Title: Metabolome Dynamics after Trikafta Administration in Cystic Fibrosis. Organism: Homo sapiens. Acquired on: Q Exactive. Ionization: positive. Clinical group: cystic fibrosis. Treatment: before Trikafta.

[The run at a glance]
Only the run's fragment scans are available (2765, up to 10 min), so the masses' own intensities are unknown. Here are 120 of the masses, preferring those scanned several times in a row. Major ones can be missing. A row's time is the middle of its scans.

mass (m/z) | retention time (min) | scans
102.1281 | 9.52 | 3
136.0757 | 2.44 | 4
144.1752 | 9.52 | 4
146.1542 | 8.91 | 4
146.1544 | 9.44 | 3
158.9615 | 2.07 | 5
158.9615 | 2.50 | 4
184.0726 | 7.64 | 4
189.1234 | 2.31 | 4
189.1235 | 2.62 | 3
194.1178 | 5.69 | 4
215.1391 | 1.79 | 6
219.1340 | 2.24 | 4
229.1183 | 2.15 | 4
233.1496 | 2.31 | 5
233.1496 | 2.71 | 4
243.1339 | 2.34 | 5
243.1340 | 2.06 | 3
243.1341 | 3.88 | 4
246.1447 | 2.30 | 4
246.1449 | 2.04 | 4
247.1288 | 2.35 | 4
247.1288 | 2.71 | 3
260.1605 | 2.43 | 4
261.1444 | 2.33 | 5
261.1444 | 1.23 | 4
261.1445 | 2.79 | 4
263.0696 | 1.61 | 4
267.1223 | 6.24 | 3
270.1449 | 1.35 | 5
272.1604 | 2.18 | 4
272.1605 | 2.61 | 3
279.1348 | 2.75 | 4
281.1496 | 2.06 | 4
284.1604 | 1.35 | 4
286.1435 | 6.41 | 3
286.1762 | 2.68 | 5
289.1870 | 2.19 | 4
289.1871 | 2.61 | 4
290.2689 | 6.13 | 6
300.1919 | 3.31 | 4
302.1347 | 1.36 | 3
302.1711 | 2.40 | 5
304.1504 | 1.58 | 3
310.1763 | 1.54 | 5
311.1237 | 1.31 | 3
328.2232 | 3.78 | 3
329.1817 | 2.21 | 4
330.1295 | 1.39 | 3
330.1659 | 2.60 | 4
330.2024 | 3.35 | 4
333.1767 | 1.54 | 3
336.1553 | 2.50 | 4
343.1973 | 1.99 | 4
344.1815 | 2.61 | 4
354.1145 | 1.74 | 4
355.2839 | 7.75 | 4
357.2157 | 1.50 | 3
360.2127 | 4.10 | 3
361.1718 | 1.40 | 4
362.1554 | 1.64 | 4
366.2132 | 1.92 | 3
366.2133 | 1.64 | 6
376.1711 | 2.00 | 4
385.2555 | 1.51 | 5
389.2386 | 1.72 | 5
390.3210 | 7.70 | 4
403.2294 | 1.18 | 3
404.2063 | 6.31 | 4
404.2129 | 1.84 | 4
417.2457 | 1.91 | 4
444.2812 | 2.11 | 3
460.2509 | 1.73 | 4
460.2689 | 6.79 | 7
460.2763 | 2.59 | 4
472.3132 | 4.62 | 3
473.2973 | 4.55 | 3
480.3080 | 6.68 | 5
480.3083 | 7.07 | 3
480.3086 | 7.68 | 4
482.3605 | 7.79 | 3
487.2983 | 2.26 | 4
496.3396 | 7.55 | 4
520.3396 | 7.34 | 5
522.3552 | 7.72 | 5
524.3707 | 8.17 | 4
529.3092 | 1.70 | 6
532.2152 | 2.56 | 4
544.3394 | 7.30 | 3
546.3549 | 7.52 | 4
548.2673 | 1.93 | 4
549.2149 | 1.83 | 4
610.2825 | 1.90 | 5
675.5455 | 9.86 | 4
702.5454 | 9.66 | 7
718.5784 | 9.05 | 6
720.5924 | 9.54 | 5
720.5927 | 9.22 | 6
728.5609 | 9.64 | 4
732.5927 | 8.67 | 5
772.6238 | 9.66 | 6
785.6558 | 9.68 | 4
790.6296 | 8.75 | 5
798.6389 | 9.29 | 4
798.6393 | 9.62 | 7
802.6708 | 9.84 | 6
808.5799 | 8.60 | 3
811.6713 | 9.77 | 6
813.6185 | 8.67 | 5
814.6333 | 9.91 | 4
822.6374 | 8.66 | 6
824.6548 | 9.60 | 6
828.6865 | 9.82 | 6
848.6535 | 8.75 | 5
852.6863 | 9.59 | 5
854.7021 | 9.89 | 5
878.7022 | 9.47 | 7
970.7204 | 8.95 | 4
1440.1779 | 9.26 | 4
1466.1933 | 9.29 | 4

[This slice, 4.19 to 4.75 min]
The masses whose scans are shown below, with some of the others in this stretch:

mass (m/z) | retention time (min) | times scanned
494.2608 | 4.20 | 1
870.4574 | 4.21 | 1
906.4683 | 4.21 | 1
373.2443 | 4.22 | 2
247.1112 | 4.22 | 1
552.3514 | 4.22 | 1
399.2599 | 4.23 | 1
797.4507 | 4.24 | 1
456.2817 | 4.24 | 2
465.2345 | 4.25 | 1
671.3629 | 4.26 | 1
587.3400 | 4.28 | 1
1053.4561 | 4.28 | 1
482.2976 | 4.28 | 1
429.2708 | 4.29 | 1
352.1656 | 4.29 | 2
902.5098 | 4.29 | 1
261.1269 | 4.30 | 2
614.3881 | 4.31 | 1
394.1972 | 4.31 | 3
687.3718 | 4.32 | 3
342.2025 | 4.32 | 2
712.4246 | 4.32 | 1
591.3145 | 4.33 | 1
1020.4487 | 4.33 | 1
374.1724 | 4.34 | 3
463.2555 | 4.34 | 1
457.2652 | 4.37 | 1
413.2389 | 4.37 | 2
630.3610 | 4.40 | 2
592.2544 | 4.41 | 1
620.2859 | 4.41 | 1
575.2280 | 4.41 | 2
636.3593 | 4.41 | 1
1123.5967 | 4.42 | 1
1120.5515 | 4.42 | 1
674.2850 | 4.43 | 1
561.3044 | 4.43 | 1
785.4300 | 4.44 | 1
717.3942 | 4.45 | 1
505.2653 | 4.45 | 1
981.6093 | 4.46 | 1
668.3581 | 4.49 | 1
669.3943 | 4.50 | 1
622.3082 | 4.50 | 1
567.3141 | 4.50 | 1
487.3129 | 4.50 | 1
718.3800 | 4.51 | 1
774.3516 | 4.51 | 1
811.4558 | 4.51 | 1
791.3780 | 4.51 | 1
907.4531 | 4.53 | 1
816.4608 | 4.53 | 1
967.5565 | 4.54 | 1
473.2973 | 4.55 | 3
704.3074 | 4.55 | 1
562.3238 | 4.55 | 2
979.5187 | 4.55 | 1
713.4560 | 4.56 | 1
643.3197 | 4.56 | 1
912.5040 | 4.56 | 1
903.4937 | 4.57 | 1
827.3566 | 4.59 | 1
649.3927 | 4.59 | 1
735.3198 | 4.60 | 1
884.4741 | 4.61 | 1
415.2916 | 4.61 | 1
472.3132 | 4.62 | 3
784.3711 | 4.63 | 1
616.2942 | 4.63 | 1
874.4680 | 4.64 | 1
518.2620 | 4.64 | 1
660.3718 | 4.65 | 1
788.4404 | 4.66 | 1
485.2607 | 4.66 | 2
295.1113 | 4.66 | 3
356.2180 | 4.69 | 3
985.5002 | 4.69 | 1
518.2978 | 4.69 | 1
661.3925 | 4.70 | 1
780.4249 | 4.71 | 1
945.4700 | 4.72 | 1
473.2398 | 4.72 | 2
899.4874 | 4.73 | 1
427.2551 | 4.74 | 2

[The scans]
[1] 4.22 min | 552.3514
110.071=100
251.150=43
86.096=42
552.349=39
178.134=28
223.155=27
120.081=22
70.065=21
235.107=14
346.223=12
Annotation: C26H46N7O6+; most likely C26H45N7O6 as [M+H]+. No structure assigned. Confidence 0.97. Class: Polypeptides.
Annotated peaks:
552.349 = C26H46N7O6+ precursor
223.155 = C11H19N4O+
178.134 = C10H16N3+
120.081 = C8H10N+
110.071 = C5H8N3+
86.096 = C5H12N+
70.065 = C4H8N+

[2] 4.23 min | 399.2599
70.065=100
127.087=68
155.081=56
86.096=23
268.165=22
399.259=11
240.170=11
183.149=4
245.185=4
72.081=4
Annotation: C19H35N4O5+; most likely C19H34N4O5 as [M+H]+. No structure assigned. Confidence 1.00. Class: Polypeptides.
Annotated peaks:
399.259 = C19H35N4O5+ precursor
268.165 = C13H22N3O3+
240.170 = C12H22N3O2+
155.081 = C7H11N2O2+
127.087 = C6H11N2O+
86.096 = C5H12N+
70.065 = C4H8N+

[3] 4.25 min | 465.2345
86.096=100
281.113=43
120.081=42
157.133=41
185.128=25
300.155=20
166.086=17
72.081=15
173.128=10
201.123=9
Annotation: C22H33N4O7+; most likely C22H32N4O7 as [M+H]+. No structure assigned. Confidence 0.98. Class: Polypeptides.
Annotated peaks:
300.155 = C13H22N3O5+
281.113 = C13H17N2O5+
201.123 = C9H17N2O3+
185.128 = C9H17N2O2+
173.128 = C8H17N2O2+
166.086 = C9H12NO2+
157.133 = C8H17N2O+
120.081 = C8H10N+
86.096 = C5H12N+
72.081 = C4H10N+
Chance of each structure for C22H32N4O7 [M+H]+:
14% CC(C)CC(NC(=O)C(C)N)C(=O)NC(CC(=O)O)C(=O)NC(Cc1ccccc1)C(=O)O (in silico)
3% CCC(C)C(NC(=O)C(C)N)C(=O)NC(CC(=O)O)C(=O)NC(Cc1ccccc1)C(=O)O (in silico)
83% none of these

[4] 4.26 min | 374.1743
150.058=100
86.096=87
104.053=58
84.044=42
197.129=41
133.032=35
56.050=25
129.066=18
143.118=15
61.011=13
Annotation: The ion is C16H28N3O5S+. Confidence 0.97.
Annotated peaks:
197.129 = C10H17N2O2+
150.058 = C5H12NO2S+
143.118 = C7H15N2O+
133.032 = C5H9O2S+
129.066 = C5H9N2O2+
104.053 = C4H10NS+
86.096 = C5H12N+
84.044 = C4H6NO+
61.011 = C2H5S+
56.050 = C3H6N+

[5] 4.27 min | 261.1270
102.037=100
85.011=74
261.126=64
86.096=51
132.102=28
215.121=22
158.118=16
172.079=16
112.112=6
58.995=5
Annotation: C11H21N2O3S+; most likely C11H20N2O3S as [M+H]+. No structure assigned. Confidence 0.99. Class: Carboxylic acids and derivatives.
Annotated peaks:
261.126 = C11H21N2O3S+ precursor
215.121 = C10H19N2OS+ (loss of CH2O2)
172.079 = C8H14NOS+ (loss of C3H7NO2)
158.118 = C8H16NO2+
132.102 = C6H14NO2+
112.112 = C7H14N+
102.037 = C4H8NS+
86.096 = C5H12N+
85.011 = C4H5S+
58.995 = C2H3S+

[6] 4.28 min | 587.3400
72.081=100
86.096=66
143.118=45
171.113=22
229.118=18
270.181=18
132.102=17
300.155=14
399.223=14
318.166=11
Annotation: C26H47N6O9+; most likely C26H46N6O9 as [M+H]+. No structure assigned. Confidence 1.00. Class: Carboxylic acids and derivatives.
Annotated peaks:
399.223 = C18H31N4O6+
318.166 = C13H24N3O6+
300.155 = C13H22N3O5+
270.181 = C13H24N3O3+
229.118 = C10H17N2O4+
171.113 = C8H15N2O2+
143.118 = C7H15N2O+
132.102 = C6H14NO2+
86.096 = C5H12N+
72.081 = C4H10N+

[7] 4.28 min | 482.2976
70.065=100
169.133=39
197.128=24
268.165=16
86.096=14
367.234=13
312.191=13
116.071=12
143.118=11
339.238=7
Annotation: C23H40N5O6+; most likely C23H39N5O6 as [M+H]+. No structure assigned. Confidence 0.99. Class: Polypeptides.
Annotated peaks:
367.234 = C18H31N4O4+
339.238 = C17H31N4O3+
312.191 = C15H26N3O4+
268.165 = C13H22N3O3+
197.128 = C10H17N2O2+
169.133 = C9H17N2O+
143.118 = C7H15N2O+
116.071 = C5H10NO2+
86.096 = C5H12N+
70.065 = C4H8N+

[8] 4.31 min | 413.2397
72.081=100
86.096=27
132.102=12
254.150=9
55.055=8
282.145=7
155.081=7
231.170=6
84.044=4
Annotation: C19H33N4O6+; most likely C19H32N4O6 as [M+H]+. No structure assigned. Confidence 0.82.
Annotated peaks:
282.145 = C13H20N3O4+
254.150 = C12H20N3O3+
231.170 = C11H23N2O3+
155.081 = C7H11N2O2+
132.102 = C6H14NO2+
86.096 = C5H12N+
84.044 = C4H6NO+
72.081 = C4H10N+
55.055 = C4H7+

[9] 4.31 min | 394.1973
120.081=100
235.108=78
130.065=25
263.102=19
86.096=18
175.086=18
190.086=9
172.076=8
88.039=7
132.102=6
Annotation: C19H28N3O6+; most likely C19H27N3O6 as [M+H]+. No structure assigned. Confidence 1.00. Class: Polypeptides.
Annotated peaks:
263.102 = C13H15N2O4+
235.108 = C12H15N2O3+
190.086 = C11H12NO2+
175.086 = C10H11N2O+
172.076 = C11H10NO+
132.102 = C6H14NO2+
130.065 = C9H8N+
120.081 = C8H10N+
88.039 = C3H6NO2+
86.096 = C5H12N+

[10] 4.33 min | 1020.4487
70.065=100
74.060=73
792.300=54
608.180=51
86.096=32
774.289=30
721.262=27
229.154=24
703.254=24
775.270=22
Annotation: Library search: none. No formula scored well. Small ions: 86.096 C5H12N+, 74.060 C3H8NO+, 70.065 C4H8N+.

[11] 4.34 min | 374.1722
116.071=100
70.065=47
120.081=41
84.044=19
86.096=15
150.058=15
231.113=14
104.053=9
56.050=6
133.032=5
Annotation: Tentatively O=C1CCC(C(=O)NC(Cc2ccccc2)C(=O)N2CCCC2C(=O)O)N1 or a related isomer (C19H23N3O5, [M+H]+). A better scan would help confirm this. Confidence 0.51.
Annotated peaks:
231.113 = C13H15N2O2+
120.081 = C8H10N+
116.071 = C5H10NO2+
86.096 = C5H12N+
84.044 = C4H6NO+
70.065 = C4H8N+
56.050 = C3H6N+

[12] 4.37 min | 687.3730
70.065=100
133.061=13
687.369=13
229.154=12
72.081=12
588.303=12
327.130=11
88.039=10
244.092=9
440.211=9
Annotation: C34H51N6O9+; most likely C34H50N6O9 as [M+H]+. No structure assigned. Confidence 0.90. Class: Polypeptides.
Annotated peaks:
687.369 = C34H51N6O9+ precursor
588.303 = C29H42N5O8+ (loss of C5H9NO)
327.130 = C13H19N4O6+
244.092 = C9H14N3O5+
229.154 = C11H21N2O3+
133.061 = C4H9N2O3+
88.039 = C3H6NO2+
72.081 = C4H10N+
70.065 = C4H8N+
Chance of each structure for C34H50N6O9 [M+H]+:
11% CC(C)C(N)C(=O)N1CCCC1C(=O)N1CCCC1C(=O)NC(CCC(=O)O)C(=O)NC(C(=O)NC(Cc1ccccc1)C(=O)O)C(C)C (in silico)
89% none of these

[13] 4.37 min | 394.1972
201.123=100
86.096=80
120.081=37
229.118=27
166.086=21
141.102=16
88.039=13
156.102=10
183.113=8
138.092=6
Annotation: Tentatively Asp-Ile-Phe, CCC(C)C(NC(=O)C(N)CC(=O)O)C(=O)NC(Cc1ccccc1)C(=O)O or a related isomer (C19H27N3O6, [M+H]+). Confidence 0.52. Class: Polypeptides.
Annotated peaks:
229.118 = C10H17N2O4+
201.123 = C9H17N2O3+
183.113 = C9H15N2O2+
166.086 = C9H12NO2+
156.102 = C8H14NO2+
141.102 = C7H13N2O+
138.092 = C8H12NO+
120.081 = C8H10N+
88.039 = C3H6NO2+
86.096 = C5H12N+

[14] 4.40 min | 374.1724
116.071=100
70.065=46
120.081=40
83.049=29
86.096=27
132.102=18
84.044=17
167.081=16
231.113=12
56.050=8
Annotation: Ion formula probably C19H24N3O5+. A better scan would help confirm this. Confidence 0.83.
Annotated peaks:
231.113 = C13H15N2O2+
167.081 = C8H11N2O2+
132.102 = C6H14NO2+
120.081 = C8H10N+
116.071 = C5H10NO2+
86.096 = C5H12N+
84.044 = C4H6NO+
83.049 = C5H7O+
70.065 = C4H8N+
56.050 = C3H6N+
Chance of each structure:
43% O=C1CCC(C(=O)NC(Cc2ccccc2)C(=O)N2CCCC2C(=O)O)N1 as [M+H]+
5% Glu-Phe-Pro, NC(CCC(=O)O)C(=O)NC(Cc1ccccc1)C(=O)N1CCCC1C(=O)O as [M+H-H2O]+
52% none of these

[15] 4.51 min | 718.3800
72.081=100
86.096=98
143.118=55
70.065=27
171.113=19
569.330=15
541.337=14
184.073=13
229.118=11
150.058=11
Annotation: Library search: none. No formula scored well. Small ions: 171.113 C8H15N2O2+, 143.118 C7H15N2O+, 86.096 C5H12N+, 72.081 C4H10N+, 70.065 C4H8N+.

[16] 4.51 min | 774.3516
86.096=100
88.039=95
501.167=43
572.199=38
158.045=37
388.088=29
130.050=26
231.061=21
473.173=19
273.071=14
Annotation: C32H52N7O15+; most likely C32H51N7O15 as [M+H]+. No structure assigned. A better scan would help confirm this. Confidence 0.80.
Annotated peaks:
572.199 = C25H34NO14+
501.167 = C16H29N4O14+
473.173 = C15H29N4O13+
273.071 = C10H13N2O7+
231.061 = C8H11N2O6+
158.045 = C6H8NO4+
130.050 = C5H8NO3+
88.039 = C3H6NO2+
86.096 = C5H12N+

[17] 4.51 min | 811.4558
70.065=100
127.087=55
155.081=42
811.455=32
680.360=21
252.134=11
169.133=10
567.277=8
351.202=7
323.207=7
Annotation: Ion formula probably C37H63N8O12+. Confidence 0.65.
Annotated peaks:
811.455 = C37H63N8O12+ precursor
680.360 = C31H50N7O10+
567.277 = C25H39N6O9+
252.134 = C12H18N3O3+
169.133 = C9H17N2O+
155.081 = C7H11N2O2+
127.087 = C6H11N2O+
70.065 = C4H8N+

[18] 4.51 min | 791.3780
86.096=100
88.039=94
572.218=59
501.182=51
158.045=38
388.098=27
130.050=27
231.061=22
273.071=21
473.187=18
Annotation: Elutes with scan 16, and together they fit one molecule, C32H51N7O15, as [M+H]+ there and [M+NH4]+ here. So this ion is probably C32H55N8O15+.
Annotated peaks:
572.218 = C23H34N5O12+
273.071 = C10H13N2O7+
231.061 = C8H11N2O6+
158.045 = C6H8NO4+
130.050 = C5H8NO3+
88.039 = C3H6NO2+
86.096 = C5H12N+

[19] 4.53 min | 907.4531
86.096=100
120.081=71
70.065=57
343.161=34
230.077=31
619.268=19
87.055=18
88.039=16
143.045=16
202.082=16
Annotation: C40H63N10O14+; most likely C40H62N10O14 as [M+H]+. No structure assigned. Confidence 0.78. Class: Carboxylic acids and derivatives.
Annotated peaks:
230.077 = C8H12N3O5+
202.082 = C7H12N3O4+
143.045 = C5H7N2O3+
120.081 = C8H10N+
88.039 = C3H6NO2+
87.055 = C3H7N2O+
86.096 = C5H12N+
70.065 = C4H8N+

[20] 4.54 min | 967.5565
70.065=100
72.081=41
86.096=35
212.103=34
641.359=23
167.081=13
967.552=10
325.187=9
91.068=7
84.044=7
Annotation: Ion formula probably C43H75N12O13+. Confidence 0.70.
Annotated peaks:
967.552 = C43H75N12O13+ precursor
212.103 = C9H14N3O3+
167.081 = C8H11N2O2+
86.096 = C5H12N+
84.044 = C4H6NO+
72.081 = C4H10N+
70.065 = C4H8N+

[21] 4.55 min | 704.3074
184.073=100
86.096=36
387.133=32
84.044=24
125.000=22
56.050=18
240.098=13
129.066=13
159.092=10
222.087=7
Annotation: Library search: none. No formula scored well. Small ions: 159.092 C10H11N2+, 129.066 C5H9N2O2+, 86.096 C5H12N+, 84.044 C4H6NO+, 56.050 C3H6N+.

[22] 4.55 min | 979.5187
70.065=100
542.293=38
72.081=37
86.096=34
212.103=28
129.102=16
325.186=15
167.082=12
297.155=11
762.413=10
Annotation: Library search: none. No formula scored well. Small ions: 167.082 C8H11N2O2+, 129.102 C6H13N2O+, 86.096 C5H12N+, 72.081 C4H10N+, 70.065 C4H8N+.

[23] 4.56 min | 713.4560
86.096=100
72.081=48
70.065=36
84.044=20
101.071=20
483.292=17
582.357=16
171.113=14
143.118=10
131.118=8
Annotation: Ion formula probably C33H61N8O9+. Confidence 0.53.
Annotated peaks:
483.292 = C22H39N6O6+
171.113 = C8H15N2O2+
143.118 = C7H15N2O+
131.118 = C6H15N2O+
101.071 = C4H9N2O+
86.096 = C5H12N+
84.044 = C4H6NO+
72.081 = C4H10N+
70.065 = C4H8N+

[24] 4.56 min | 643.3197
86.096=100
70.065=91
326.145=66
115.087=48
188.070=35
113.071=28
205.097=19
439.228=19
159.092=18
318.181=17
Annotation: C30H43N8O8+; most likely C30H42N8O8 as [M+H]+. No structure assigned. Confidence 0.89. Class: Polypeptides.
Annotated peaks:
439.228 = C19H31N6O6+
326.145 = C13H20N5O5+
318.181 = C17H24N3O3+
205.097 = C11H13N2O2+
188.070 = C11H10NO2+
159.092 = C10H11N2+
115.087 = C5H11N2O+
113.071 = C5H9N2O+
86.096 = C5H12N+
70.065 = C4H8N+

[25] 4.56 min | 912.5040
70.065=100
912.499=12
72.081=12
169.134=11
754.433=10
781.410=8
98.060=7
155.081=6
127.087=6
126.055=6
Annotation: C41H70N9O14+; most likely C41H69N9O14 as [M+H]+. No structure assigned. Confidence 0.87. Class: Polypeptides.
Annotated peaks:
912.499 = C41H70N9O14+ precursor
169.134 = C9H17N2O+
155.081 = C7H11N2O2+
127.087 = C6H11N2O+
126.055 = C6H8NO2+
98.060 = C5H8NO+
72.081 = C4H10N+
70.065 = C4H8N+

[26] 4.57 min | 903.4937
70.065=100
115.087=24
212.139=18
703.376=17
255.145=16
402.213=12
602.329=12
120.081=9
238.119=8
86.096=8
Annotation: Ion formula probably C42H67N10O12+. Confidence 0.64.
Annotated peaks:
238.119 = C11H16N3O3+
212.139 = C10H18N3O2+
120.081 = C8H10N+
115.087 = C5H11N2O+
86.096 = C5H12N+
70.065 = C4H8N+

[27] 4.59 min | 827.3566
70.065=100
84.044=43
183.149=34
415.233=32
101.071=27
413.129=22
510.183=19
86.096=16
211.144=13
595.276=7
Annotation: C38H51N8O13+; most likely C38H50N8O13 as [M+H]+. No structure assigned. Confidence 0.76.
Annotated peaks:
510.183 = C21H28N5O10+
211.144 = C11H19N2O2+
183.149 = C10H19N2O+
101.071 = C4H9N2O+
86.096 = C5H12N+
84.044 = C4H6NO+
70.065 = C4H8N+

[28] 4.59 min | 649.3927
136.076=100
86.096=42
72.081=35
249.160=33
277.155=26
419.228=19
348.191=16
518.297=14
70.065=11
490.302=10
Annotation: Tentatively CC(C)CC(NC(=O)C(NC(=O)C(C)NC(=O)C(C)NC(=O)C(CC(C)C)NC(=O)C(N)Cc1ccc(O)cc1)C(C)C)C(=O)O or a related isomer (C32H52N6O8, [M+H]+). Confidence 0.52. Class: Carboxylic acids and derivatives.
Annotated peaks:
518.297 = C26H40N5O6+
490.302 = C25H40N5O5+
419.228 = C21H31N4O5+
348.191 = C18H26N3O4+
277.155 = C15H21N2O3+
249.160 = C14H21N2O2+
136.076 = C8H10NO+
86.096 = C5H12N+
72.081 = C4H10N+
70.065 = C4H8N+
Chance of each structure for C32H52N6O8 [M+H]+:
27% CC(C)CC(NC(=O)C(NC(=O)C(C)NC(=O)C(C)NC(=O)C(CC(C)C)NC(=O)C(N)Cc1ccc(O)cc1)C(C)C)C(=O)O
73% none of these

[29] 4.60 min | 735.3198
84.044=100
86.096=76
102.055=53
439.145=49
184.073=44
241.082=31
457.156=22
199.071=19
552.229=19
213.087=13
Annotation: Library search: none. Candidate ion formulas, none certain: C32H51N2O17+, score 0.12. Small ions: 102.055 C4H8NO2+, 86.096 C5H12N+, 84.044 C4H6NO+.

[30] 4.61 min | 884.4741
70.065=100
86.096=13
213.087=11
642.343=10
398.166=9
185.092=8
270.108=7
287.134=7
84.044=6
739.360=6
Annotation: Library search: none. No formula scored well. Small ions: 86.096 C5H12N+, 84.044 C4H6NO+, 70.065 C4H8N+.

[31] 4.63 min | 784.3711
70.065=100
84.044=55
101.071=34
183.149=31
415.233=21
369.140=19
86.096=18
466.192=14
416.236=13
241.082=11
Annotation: C37H51N8O11+; most likely C37H50N8O11 as [M+H]+. No structure assigned. The selected precursor is its M+1 isotope peak. Confidence 0.84.

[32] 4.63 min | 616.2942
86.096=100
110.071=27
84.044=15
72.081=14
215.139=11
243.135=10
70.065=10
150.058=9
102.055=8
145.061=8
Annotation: Ion formula probably C28H43N5NaO9+. Another ion of the same compound would help confirm this. Confidence 0.64.
Annotated peaks:
215.139 = C10H19N2O3+
145.061 = C5H9N2O3+
110.071 = C5H8N3+
102.055 = C4H8NO2+
86.096 = C5H12N+
84.044 = C4H6NO+
72.081 = C4H10N+
70.065 = C4H8N+

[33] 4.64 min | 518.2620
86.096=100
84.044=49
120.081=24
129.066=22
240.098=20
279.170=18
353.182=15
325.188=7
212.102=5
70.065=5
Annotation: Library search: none. No formula scored well. Small ions: 129.066 C5H9N2O2+, 120.081 C8H10N+, 86.096 C5H12N+, 84.044 C4H6NO+.

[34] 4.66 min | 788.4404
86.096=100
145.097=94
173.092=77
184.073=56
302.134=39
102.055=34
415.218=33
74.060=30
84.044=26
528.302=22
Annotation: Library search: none. No formula scored well. Small ions: 173.092 C7H13N2O3+, 145.097 C6H13N2O2+, 102.055 C4H8NO2+, 86.096 C5H12N+, 84.044 C4H6NO+, 74.060 C3H8NO+.

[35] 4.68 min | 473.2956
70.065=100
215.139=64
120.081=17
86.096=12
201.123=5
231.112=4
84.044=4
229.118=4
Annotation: Ion formula probably C22H41N4O7+. A better scan would help confirm this. Confidence 0.87.
Annotated peaks:
231.112 = C13H15N2O2+
229.118 = C10H17N2O4+
215.139 = C10H19N2O3+
201.123 = C9H17N2O3+
120.081 = C8H10N+
86.096 = C5H12N+
84.044 = C4H6NO+
70.065 = C4H8N+

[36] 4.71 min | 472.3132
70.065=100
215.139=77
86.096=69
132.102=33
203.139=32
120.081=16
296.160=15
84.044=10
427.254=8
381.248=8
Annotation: Ion formula probably C22H42N5O6+. Another ion of the same compound would help confirm this. Confidence 0.86.
Annotated peaks:
427.254 = C20H35N4O6+ (loss of C2H7N)
381.248 = C19H33N4O4+ (loss of C3H9NO2)
296.160 = C14H22N3O4+
215.139 = C10H19N2O3+
203.139 = C9H19N2O3+
132.102 = C6H14NO2+
120.081 = C8H10N+
86.096 = C5H12N+
84.044 = C4H6NO+
70.065 = C4H8N+

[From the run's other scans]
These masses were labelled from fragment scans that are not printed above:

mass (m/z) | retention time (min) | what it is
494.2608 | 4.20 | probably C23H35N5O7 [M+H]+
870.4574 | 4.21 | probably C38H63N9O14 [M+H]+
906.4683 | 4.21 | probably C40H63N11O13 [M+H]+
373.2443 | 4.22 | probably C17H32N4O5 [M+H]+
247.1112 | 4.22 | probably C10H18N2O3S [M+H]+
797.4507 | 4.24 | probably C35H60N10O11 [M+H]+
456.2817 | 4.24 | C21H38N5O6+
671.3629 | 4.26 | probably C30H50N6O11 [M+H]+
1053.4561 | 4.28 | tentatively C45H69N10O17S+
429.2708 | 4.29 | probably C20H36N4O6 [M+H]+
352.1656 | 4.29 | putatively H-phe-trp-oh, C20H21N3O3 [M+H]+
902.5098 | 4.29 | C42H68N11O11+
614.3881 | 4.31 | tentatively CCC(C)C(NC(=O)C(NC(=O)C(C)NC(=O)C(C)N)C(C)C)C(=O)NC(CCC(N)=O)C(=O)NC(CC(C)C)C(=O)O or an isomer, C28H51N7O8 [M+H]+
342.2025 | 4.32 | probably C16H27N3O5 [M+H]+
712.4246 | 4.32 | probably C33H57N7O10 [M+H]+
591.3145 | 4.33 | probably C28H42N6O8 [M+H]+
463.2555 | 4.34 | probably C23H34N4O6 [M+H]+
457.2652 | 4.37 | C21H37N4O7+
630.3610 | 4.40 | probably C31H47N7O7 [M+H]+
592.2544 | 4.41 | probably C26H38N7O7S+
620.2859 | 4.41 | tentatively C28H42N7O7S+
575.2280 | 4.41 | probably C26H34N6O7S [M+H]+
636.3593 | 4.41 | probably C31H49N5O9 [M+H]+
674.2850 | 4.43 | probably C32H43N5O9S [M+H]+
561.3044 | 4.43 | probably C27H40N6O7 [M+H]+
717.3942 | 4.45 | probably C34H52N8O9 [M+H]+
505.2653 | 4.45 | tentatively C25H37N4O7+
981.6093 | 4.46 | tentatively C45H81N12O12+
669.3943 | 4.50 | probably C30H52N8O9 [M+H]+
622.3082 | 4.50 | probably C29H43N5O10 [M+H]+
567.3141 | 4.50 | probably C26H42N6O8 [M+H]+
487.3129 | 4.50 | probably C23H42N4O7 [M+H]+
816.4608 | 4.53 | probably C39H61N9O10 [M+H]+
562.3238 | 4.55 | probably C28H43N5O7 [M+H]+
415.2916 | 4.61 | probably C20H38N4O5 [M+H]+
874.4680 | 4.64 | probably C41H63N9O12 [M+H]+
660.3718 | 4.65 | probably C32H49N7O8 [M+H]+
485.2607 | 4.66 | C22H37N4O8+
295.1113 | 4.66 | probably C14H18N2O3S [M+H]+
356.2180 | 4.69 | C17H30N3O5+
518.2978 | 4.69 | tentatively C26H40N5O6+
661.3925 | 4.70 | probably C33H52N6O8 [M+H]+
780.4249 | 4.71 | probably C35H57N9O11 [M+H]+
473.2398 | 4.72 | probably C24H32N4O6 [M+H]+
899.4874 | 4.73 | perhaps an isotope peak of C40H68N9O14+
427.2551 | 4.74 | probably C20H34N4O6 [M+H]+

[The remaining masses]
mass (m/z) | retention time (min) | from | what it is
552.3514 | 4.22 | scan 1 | probably C26H45N7O6 [M+H]+
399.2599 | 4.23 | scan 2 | probably C19H34N4O5 [M+H]+
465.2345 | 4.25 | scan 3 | probably C22H32N4O7 [M+H]+
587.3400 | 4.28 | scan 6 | probably C26H46N6O9 [M+H]+
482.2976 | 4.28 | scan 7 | probably C23H39N5O6 [M+H]+
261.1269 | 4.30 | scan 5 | probably C11H20N2O3S [M+H]+
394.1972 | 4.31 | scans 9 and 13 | tentatively Asp-Ile-Phe or an isomer, C19H27N3O6 [M+H]+
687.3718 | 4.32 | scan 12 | probably C34H50N6O9 [M+H]+
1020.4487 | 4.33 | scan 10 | unknown
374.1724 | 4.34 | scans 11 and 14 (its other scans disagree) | tentatively O=C1CCC(C(=O)NC(Cc2ccccc2)C(=O)N2CCCC2C(=O)O)N1 or an isomer, C19H23N3O5 [M+H]+
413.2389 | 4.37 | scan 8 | probably C19H32N4O6 [M+H]+
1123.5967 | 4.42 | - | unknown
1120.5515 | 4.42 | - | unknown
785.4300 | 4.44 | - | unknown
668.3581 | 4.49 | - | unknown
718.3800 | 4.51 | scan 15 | unknown
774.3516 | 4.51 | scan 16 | probably C32H51N7O15 [M+H]+
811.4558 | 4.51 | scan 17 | tentatively C37H63N8O12+
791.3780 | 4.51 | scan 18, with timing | probably [M+NH4]+ of the molecule that gives 774.3516 (C32H51N7O15)
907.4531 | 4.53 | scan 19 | probably C40H62N10O14 [M+H]+
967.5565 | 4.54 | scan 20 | tentatively C43H75N12O13+
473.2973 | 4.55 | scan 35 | tentatively C22H41N4O7+
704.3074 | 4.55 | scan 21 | unknown
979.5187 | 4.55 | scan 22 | unknown
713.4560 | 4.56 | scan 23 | tentatively C33H61N8O9+
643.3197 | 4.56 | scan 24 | probably C30H42N8O8 [M+H]+
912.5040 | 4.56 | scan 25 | probably C41H69N9O14 [M+H]+
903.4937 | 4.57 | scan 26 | tentatively C42H67N10O12+
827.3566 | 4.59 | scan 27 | probably C38H50N8O13 [M+H]+
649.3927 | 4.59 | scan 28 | tentatively CC(C)CC(NC(=O)C(NC(=O)C(C)NC(=O)C(C)NC(=O)C(CC(C)C)NC(=O)C(N)Cc1ccc(O)cc1)C(C)C)C(=O)O or an isomer, C32H52N6O8 [M+H]+
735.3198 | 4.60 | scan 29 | unknown
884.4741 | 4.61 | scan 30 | unknown
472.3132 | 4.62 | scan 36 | tentatively C22H42N5O6+
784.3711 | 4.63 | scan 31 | perhaps an isotope peak of C37H51N8O11+
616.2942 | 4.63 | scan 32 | tentatively C28H43N5NaO9+
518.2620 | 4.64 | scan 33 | unknown
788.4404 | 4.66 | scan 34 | unknown
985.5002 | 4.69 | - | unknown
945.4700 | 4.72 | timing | probably [2M+H]+ of the molecule that gives 473.2398 (C24H32N4O6)

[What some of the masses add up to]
- At 4.51 min, 2 masses probably come from one molecule, C32H51N7O15: 774.3516 [M+H]+ and 791.3780 [M+NH4]+.
- At 4.72 min, 2 masses probably come from one molecule, C24H32N4O6: 473.2398 [M+H]+ and 945.4700 [2M+H]+.